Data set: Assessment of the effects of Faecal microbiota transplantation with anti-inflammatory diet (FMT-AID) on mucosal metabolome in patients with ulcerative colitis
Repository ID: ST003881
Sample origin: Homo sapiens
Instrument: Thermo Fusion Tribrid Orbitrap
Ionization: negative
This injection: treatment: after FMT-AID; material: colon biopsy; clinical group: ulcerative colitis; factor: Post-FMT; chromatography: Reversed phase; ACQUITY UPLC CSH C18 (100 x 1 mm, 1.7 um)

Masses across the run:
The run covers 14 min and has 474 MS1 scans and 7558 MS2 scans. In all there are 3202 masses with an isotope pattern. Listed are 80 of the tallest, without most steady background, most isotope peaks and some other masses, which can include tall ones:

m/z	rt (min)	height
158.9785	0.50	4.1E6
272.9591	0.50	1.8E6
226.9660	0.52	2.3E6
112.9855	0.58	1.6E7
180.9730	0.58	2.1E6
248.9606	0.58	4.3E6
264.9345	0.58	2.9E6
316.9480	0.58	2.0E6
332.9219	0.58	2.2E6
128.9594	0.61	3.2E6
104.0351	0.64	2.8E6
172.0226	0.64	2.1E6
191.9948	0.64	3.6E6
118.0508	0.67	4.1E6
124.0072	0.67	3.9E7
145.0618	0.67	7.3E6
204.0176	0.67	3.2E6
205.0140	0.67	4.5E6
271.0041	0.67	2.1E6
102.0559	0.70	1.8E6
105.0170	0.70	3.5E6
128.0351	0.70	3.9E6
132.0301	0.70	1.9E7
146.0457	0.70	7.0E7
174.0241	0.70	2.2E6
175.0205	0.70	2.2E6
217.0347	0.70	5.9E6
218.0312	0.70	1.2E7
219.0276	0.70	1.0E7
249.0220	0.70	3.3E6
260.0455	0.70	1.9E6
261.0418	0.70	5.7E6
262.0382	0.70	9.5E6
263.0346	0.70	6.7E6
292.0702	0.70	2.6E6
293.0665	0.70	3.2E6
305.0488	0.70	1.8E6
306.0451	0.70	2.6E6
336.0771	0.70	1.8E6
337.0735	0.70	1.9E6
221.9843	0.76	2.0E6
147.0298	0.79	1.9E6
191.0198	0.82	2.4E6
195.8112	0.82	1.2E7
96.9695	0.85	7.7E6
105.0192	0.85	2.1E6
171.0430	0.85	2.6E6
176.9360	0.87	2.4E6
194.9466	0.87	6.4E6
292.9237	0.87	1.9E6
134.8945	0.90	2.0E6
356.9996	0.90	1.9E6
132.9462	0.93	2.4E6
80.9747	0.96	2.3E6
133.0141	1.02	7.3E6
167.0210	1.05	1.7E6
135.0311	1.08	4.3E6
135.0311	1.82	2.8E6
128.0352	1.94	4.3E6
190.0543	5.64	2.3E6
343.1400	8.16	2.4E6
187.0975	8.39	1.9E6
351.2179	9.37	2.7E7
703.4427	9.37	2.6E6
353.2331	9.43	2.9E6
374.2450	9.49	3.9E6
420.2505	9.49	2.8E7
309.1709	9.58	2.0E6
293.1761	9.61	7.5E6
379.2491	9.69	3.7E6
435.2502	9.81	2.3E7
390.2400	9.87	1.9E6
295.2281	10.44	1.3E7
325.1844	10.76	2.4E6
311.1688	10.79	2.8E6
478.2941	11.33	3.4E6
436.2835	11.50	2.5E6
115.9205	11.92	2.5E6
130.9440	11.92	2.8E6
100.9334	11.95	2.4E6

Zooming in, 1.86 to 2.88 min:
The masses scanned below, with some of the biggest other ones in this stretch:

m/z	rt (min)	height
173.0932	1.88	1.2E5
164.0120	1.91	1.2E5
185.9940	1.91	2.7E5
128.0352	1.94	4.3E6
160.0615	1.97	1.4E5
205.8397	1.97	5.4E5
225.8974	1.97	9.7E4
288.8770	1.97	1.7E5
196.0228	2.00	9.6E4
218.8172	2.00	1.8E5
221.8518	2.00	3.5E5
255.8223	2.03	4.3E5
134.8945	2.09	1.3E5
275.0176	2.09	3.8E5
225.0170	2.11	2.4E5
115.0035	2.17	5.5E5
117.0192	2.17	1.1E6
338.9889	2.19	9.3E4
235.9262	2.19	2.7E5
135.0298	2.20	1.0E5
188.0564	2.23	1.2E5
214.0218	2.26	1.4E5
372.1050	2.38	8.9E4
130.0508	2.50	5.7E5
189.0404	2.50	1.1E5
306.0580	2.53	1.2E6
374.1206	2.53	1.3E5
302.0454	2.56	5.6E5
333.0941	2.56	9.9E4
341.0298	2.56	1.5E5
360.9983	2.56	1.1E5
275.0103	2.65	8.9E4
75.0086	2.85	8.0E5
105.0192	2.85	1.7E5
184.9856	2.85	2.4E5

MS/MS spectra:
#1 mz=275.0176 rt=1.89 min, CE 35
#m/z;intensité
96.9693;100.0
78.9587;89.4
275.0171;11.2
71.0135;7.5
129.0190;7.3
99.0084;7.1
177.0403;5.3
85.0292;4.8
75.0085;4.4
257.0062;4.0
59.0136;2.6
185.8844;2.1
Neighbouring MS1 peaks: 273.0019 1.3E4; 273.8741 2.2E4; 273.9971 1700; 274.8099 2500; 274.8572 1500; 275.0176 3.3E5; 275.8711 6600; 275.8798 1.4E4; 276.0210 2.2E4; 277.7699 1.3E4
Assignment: [M-H]-, C6H13O10P, O=C(O)C(O)C(O)C(O)C(O)COP(=O)(O)O, 6-phosphogluconic acid [level 2].
Fragment ions:
- 275.0171 C6H12O10P- precursor
- 177.0403 C6H9O6- (loss of H3PO4)
- 129.0190 C5H5O4-
- 99.0084 C4H3O3-
- 96.9693 H2O4P- dihydrogen phosphate
- 85.0292 C4H5O2- (loss of C2H7O8P)
- 78.9587 O3P- metaphosphate
- 75.0085 C2H3O3-
- 71.0135 C3H3O2-
- 59.0136 C2H3O2- acetate or sugar cross-ring ion

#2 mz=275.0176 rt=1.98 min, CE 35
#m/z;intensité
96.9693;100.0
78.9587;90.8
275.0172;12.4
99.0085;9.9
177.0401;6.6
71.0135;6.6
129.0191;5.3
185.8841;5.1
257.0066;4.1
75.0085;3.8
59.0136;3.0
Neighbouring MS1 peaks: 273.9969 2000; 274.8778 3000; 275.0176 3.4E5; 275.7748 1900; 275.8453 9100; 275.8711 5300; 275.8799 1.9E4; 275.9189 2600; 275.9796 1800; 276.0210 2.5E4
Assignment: [M-H]-, C6H13O10P, O=C(O)C(O)C(O)C(O)C(O)COP(=O)(O)O, 6-phosphogluconic acid [level 2].
Fragment ions:
- 275.0172 C6H12O10P- precursor
- 177.0401 C6H9O6- (loss of H3PO4)
- 129.0191 C5H5O4-
- 99.0085 C4H3O3-
- 96.9693 H2O4P- dihydrogen phosphate
- 78.9587 O3P- metaphosphate
- 75.0085 C2H3O3-
- 71.0135 C3H3O2-
- 59.0136 C2H3O2- acetate or sugar cross-ring ion

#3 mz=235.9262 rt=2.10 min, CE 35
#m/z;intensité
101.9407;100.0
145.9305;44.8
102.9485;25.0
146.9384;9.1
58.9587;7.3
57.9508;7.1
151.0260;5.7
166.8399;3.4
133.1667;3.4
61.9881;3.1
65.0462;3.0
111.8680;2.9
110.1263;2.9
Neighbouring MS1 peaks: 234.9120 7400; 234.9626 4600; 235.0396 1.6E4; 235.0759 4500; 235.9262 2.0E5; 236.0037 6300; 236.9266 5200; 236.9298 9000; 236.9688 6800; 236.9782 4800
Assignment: Likely inorganic or metal-containing ion. Confidence 0.80.

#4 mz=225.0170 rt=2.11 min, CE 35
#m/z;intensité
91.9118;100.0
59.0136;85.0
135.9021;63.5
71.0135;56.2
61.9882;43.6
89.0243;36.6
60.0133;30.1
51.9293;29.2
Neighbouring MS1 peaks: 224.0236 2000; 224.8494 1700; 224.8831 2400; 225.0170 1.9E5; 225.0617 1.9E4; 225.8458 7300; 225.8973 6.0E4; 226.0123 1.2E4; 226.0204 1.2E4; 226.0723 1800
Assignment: Best ion formula, uncertain: C6H10O7P-. This scan alone may not settle the call. Much of the strong signal is not assigned to this ion.

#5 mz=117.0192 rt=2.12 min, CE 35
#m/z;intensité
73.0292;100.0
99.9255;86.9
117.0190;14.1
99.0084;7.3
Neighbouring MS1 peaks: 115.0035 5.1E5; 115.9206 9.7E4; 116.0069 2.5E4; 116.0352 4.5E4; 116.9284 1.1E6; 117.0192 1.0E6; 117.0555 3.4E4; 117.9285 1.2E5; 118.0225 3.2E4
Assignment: [M-H]- of C4H6O4, probably Succinic acid, O=C(O)CCC(=O)O. Confidence 0.75. The spectrum may be mixed.
Fragment ions:
- 117.0190 C4H5O4- precursor
- 99.0084 C4H3O3- (loss of H2O)
- 73.0292 C3H5O2- (loss of CO2)
Ranked candidates for C4H6O4 [M-H]-:
- 0.75 Succinic acid, O=C(O)CCC(=O)O
- 0.25 none of these

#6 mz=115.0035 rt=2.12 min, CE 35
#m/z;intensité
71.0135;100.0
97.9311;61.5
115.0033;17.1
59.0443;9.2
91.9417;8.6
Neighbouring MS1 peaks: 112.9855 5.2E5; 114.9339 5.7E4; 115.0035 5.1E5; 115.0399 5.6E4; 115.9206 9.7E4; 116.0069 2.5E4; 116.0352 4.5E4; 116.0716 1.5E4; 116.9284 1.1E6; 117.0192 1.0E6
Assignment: Best ion formula, uncertain: C4H3O4-. Possibly formed in the source. Confidence 0.78.
Fragment ions:
- 115.0033 C4H3O4- precursor
- 71.0135 C3H3O2- (loss of CO2)

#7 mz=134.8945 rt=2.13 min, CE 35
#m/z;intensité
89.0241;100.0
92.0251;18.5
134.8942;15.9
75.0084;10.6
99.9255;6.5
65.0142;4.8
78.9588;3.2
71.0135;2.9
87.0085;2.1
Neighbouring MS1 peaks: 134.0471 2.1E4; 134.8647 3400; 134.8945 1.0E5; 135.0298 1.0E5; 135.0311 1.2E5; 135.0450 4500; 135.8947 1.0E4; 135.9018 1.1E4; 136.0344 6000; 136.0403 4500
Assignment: Unassigned. The spectrum may be mixed.

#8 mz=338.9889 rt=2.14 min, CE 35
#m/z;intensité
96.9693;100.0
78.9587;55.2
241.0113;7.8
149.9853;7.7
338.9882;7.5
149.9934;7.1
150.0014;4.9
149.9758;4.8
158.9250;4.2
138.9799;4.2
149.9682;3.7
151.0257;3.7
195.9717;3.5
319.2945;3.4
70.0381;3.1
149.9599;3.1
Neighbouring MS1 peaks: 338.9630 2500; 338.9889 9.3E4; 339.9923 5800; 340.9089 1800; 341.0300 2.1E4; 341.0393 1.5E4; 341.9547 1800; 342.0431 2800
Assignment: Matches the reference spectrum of Fosfructose. Formula C6H14O12P2, ion [M-H]-, structure O=P(O)(O)OCC1OC(O)(COP(=O)(O)O)C(O)C1O. The isomer Fructose 1,6-biphosphate (O=C(C(O)COP(=O)(O)O)C(O)C(O)COP(=O)(O)O) fits about as well.
Fragment ions:
- 338.9882 C6H13O12P2- precursor
- 241.0113 C6H10O8P- (loss of H3PO4)
- 138.9799 C2H4O5P-
- 96.9693 H2O4P-
- 78.9587 O3P-

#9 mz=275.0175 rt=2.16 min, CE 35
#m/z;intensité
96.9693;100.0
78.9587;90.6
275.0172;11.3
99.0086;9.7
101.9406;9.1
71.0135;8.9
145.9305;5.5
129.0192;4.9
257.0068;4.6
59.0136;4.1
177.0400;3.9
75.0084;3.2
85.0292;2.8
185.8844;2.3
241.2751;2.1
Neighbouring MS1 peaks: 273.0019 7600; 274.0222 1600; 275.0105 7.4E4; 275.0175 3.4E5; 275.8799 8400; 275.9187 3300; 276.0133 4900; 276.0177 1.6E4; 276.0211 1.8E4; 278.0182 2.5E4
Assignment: Neutral formula C6H13O10P ([M-H]-); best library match 6-phosphogluconic acid, SMILES O=C(O)C(O)C(O)C(O)C(O)COP(=O)(O)O.
Fragment ions:
- 275.0172 C6H12O10P- precursor
- 177.0400 C6H9O6- (loss of H3PO4)
- 129.0192 C5H5O4-
- 99.0086 C4H3O3-
- 96.9693 H2O4P- dihydrogen phosphate
- 85.0292 C4H5O2- (loss of C2H7O8P)
- 78.9587 O3P- metaphosphate
- 75.0084 C2H3O3-
- 71.0135 C3H3O2-
- 59.0136 C2H3O2- acetate or sugar cross-ring ion

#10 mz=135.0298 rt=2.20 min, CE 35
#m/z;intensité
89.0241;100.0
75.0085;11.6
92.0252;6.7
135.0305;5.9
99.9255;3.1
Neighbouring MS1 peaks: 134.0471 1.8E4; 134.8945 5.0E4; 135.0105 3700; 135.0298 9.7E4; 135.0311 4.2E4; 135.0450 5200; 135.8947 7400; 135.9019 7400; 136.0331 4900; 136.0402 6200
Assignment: Composition C4H7O5-; not identified further. Possibly formed in the source. Confidence 1.00.
Fragment ions:
- 135.0305 C4H7O5- precursor
- 89.0241 C3H5O3- (loss of CH2O2)
- 75.0085 C2H3O3- (loss of C2H4O2)

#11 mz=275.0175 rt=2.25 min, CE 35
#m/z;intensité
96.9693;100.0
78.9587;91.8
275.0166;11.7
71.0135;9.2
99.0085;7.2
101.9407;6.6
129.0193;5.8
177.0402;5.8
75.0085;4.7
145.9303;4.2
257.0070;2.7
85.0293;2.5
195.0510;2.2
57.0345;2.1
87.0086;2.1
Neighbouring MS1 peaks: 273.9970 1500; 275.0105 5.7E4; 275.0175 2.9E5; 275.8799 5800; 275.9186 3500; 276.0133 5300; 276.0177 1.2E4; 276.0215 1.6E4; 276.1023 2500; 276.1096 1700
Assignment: C6H13O10P, seen as [M-H]-. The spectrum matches 6-phosphogluconic acid, O=C(O)C(O)C(O)C(O)C(O)COP(=O)(O)O (MSI level 2).
Fragment ions:
- 275.0166 C6H12O10P- precursor
- 195.0510 C6H11O7- (loss of HPO3)
- 177.0402 C6H9O6- (loss of H3PO4)
- 129.0193 C5H5O4-
- 99.0085 C4H3O3-
- 96.9693 H2O4P- dihydrogen phosphate
- 87.0086 C3H3O3- (loss of C3H9O7P)
- 85.0293 C4H5O2- (loss of C2H7O8P)
- 78.9587 O3P- metaphosphate
- 75.0085 C2H3O3-
- 71.0135 C3H3O2-
- 57.0345 C3H5O-

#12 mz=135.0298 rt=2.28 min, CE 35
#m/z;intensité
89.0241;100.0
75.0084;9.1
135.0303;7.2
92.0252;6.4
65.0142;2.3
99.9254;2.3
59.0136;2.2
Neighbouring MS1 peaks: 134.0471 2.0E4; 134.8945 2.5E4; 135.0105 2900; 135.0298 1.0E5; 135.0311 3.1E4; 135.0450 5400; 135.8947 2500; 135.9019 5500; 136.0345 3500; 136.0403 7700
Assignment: Composition C4H7O5-; not identified further. Possibly formed in the source. Confidence 1.00.
Fragment ions:
- 135.0303 C4H7O5- precursor
- 89.0241 C3H5O3- (loss of CH2O2)
- 75.0084 C2H3O3- (loss of C2H4O2)

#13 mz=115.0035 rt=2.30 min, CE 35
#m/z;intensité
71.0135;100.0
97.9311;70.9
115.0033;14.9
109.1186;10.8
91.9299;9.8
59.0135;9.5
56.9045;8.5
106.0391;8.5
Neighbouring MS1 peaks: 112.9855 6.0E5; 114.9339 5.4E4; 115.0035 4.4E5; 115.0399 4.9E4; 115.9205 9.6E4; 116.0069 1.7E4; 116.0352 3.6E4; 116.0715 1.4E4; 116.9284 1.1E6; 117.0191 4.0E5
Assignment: Composition C4H3O4-; not identified further. Possibly formed in the source. Confidence 0.93.
Fragment ions:
- 115.0033 C4H3O4- precursor
- 71.0135 C3H3O2- (loss of CO2)
- 59.0135 C2H3O2- (loss of C2O2)

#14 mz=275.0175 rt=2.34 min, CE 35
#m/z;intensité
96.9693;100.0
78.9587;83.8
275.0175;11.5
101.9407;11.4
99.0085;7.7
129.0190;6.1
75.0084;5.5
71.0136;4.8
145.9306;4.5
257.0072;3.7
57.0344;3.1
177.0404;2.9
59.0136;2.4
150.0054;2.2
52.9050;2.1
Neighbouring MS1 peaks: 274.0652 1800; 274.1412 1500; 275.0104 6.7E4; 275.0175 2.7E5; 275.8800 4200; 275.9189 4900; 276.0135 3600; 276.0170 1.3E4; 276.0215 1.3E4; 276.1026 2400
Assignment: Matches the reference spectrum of 6-phosphogluconic acid. Formula C6H13O10P, ion [M-H]-, structure O=C(O)C(O)C(O)C(O)C(O)COP(=O)(O)O.
Fragment ions:
- 275.0175 C6H12O10P- precursor
- 177.0404 C6H9O6- (loss of H3PO4)
- 129.0190 C5H5O4-
- 99.0085 C4H3O3-
- 96.9693 H2O4P- dihydrogen phosphate
- 78.9587 O3P- metaphosphate
- 75.0084 C2H3O3-
- 71.0136 C3H3O2-
- 59.0136 C2H3O2- acetate or sugar cross-ring ion
- 57.0344 C3H5O-

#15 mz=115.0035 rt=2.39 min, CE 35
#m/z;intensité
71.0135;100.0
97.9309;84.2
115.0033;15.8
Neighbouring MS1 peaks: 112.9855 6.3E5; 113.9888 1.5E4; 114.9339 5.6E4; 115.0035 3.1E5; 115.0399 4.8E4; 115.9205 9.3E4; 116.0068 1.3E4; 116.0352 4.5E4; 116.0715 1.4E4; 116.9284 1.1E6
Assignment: Composition C4H3O4-; not identified further. Possibly formed in the source. Confidence 1.00.
Fragment ions:
- 115.0033 C4H3O4- precursor
- 71.0135 C3H3O2- (loss of CO2)

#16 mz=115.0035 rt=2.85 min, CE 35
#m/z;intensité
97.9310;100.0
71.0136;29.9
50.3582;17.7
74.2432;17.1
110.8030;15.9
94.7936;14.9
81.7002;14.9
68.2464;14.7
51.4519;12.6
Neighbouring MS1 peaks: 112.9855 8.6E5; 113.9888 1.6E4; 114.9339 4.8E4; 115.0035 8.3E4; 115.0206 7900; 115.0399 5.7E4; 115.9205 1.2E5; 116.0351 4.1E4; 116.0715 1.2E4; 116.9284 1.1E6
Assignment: Composition C4H3O4-; not identified further. Possibly formed in the source. Much of the strong signal is not assigned to this ion. The spectrum may be mixed.

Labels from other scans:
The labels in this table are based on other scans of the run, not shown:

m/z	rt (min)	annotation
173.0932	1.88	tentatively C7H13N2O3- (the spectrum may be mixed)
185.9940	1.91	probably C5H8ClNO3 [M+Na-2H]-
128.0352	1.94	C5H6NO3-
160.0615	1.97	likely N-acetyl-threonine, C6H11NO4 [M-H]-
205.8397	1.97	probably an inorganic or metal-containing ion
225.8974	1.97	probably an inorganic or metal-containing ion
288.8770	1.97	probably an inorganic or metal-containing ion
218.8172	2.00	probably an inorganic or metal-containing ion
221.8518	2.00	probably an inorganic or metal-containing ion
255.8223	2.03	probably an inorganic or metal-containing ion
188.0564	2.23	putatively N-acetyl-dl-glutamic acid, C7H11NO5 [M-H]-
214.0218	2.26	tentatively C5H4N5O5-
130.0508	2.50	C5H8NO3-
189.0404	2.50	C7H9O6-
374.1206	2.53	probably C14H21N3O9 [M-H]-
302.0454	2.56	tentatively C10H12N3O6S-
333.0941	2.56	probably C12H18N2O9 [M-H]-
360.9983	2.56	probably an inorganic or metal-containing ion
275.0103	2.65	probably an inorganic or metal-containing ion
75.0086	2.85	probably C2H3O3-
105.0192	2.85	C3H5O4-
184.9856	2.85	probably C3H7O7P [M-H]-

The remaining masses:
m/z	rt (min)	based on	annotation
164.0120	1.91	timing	probably [M-H]- of the molecule that gives 185.9940 (C5H8ClNO3)
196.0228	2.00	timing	probably [M-H+HCOONa]- of the molecule that gives 128.0352 (C5H7NO3)
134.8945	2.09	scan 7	unassigned
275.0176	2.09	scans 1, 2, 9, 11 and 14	putatively 6-phosphogluconic acid, C6H13O10P [M-H]-
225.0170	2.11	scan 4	tentatively C6H10O7P- (the spectrum may be mixed)
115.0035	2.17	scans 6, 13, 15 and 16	tentatively C4H3O4-
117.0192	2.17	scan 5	likely Succinic acid, C4H6O4 [M-H]- (the spectrum may be mixed)
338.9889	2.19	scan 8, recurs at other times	putatively Fosfructose or an isomer, C6H14O12P2 [M-H]- (perhaps background, or a peak's tail)
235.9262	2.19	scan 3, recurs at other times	probably an inorganic or metal-containing ion (perhaps background, or a peak's tail)
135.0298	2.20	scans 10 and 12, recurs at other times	C4H7O5- (perhaps background, or a peak's tail)
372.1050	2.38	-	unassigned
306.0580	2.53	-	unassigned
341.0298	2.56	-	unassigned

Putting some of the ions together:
- At 1.91 min, 2 masses probably come from one molecule, C5H8ClNO3: 185.9940 [M+Na-2H]- and 164.0120 [M-H]-.
- At 1.94 min, 2 masses probably come from one molecule, C5H7NO3: 128.0352 [M-H]- and 196.0228 [M-H+HCOONa]-.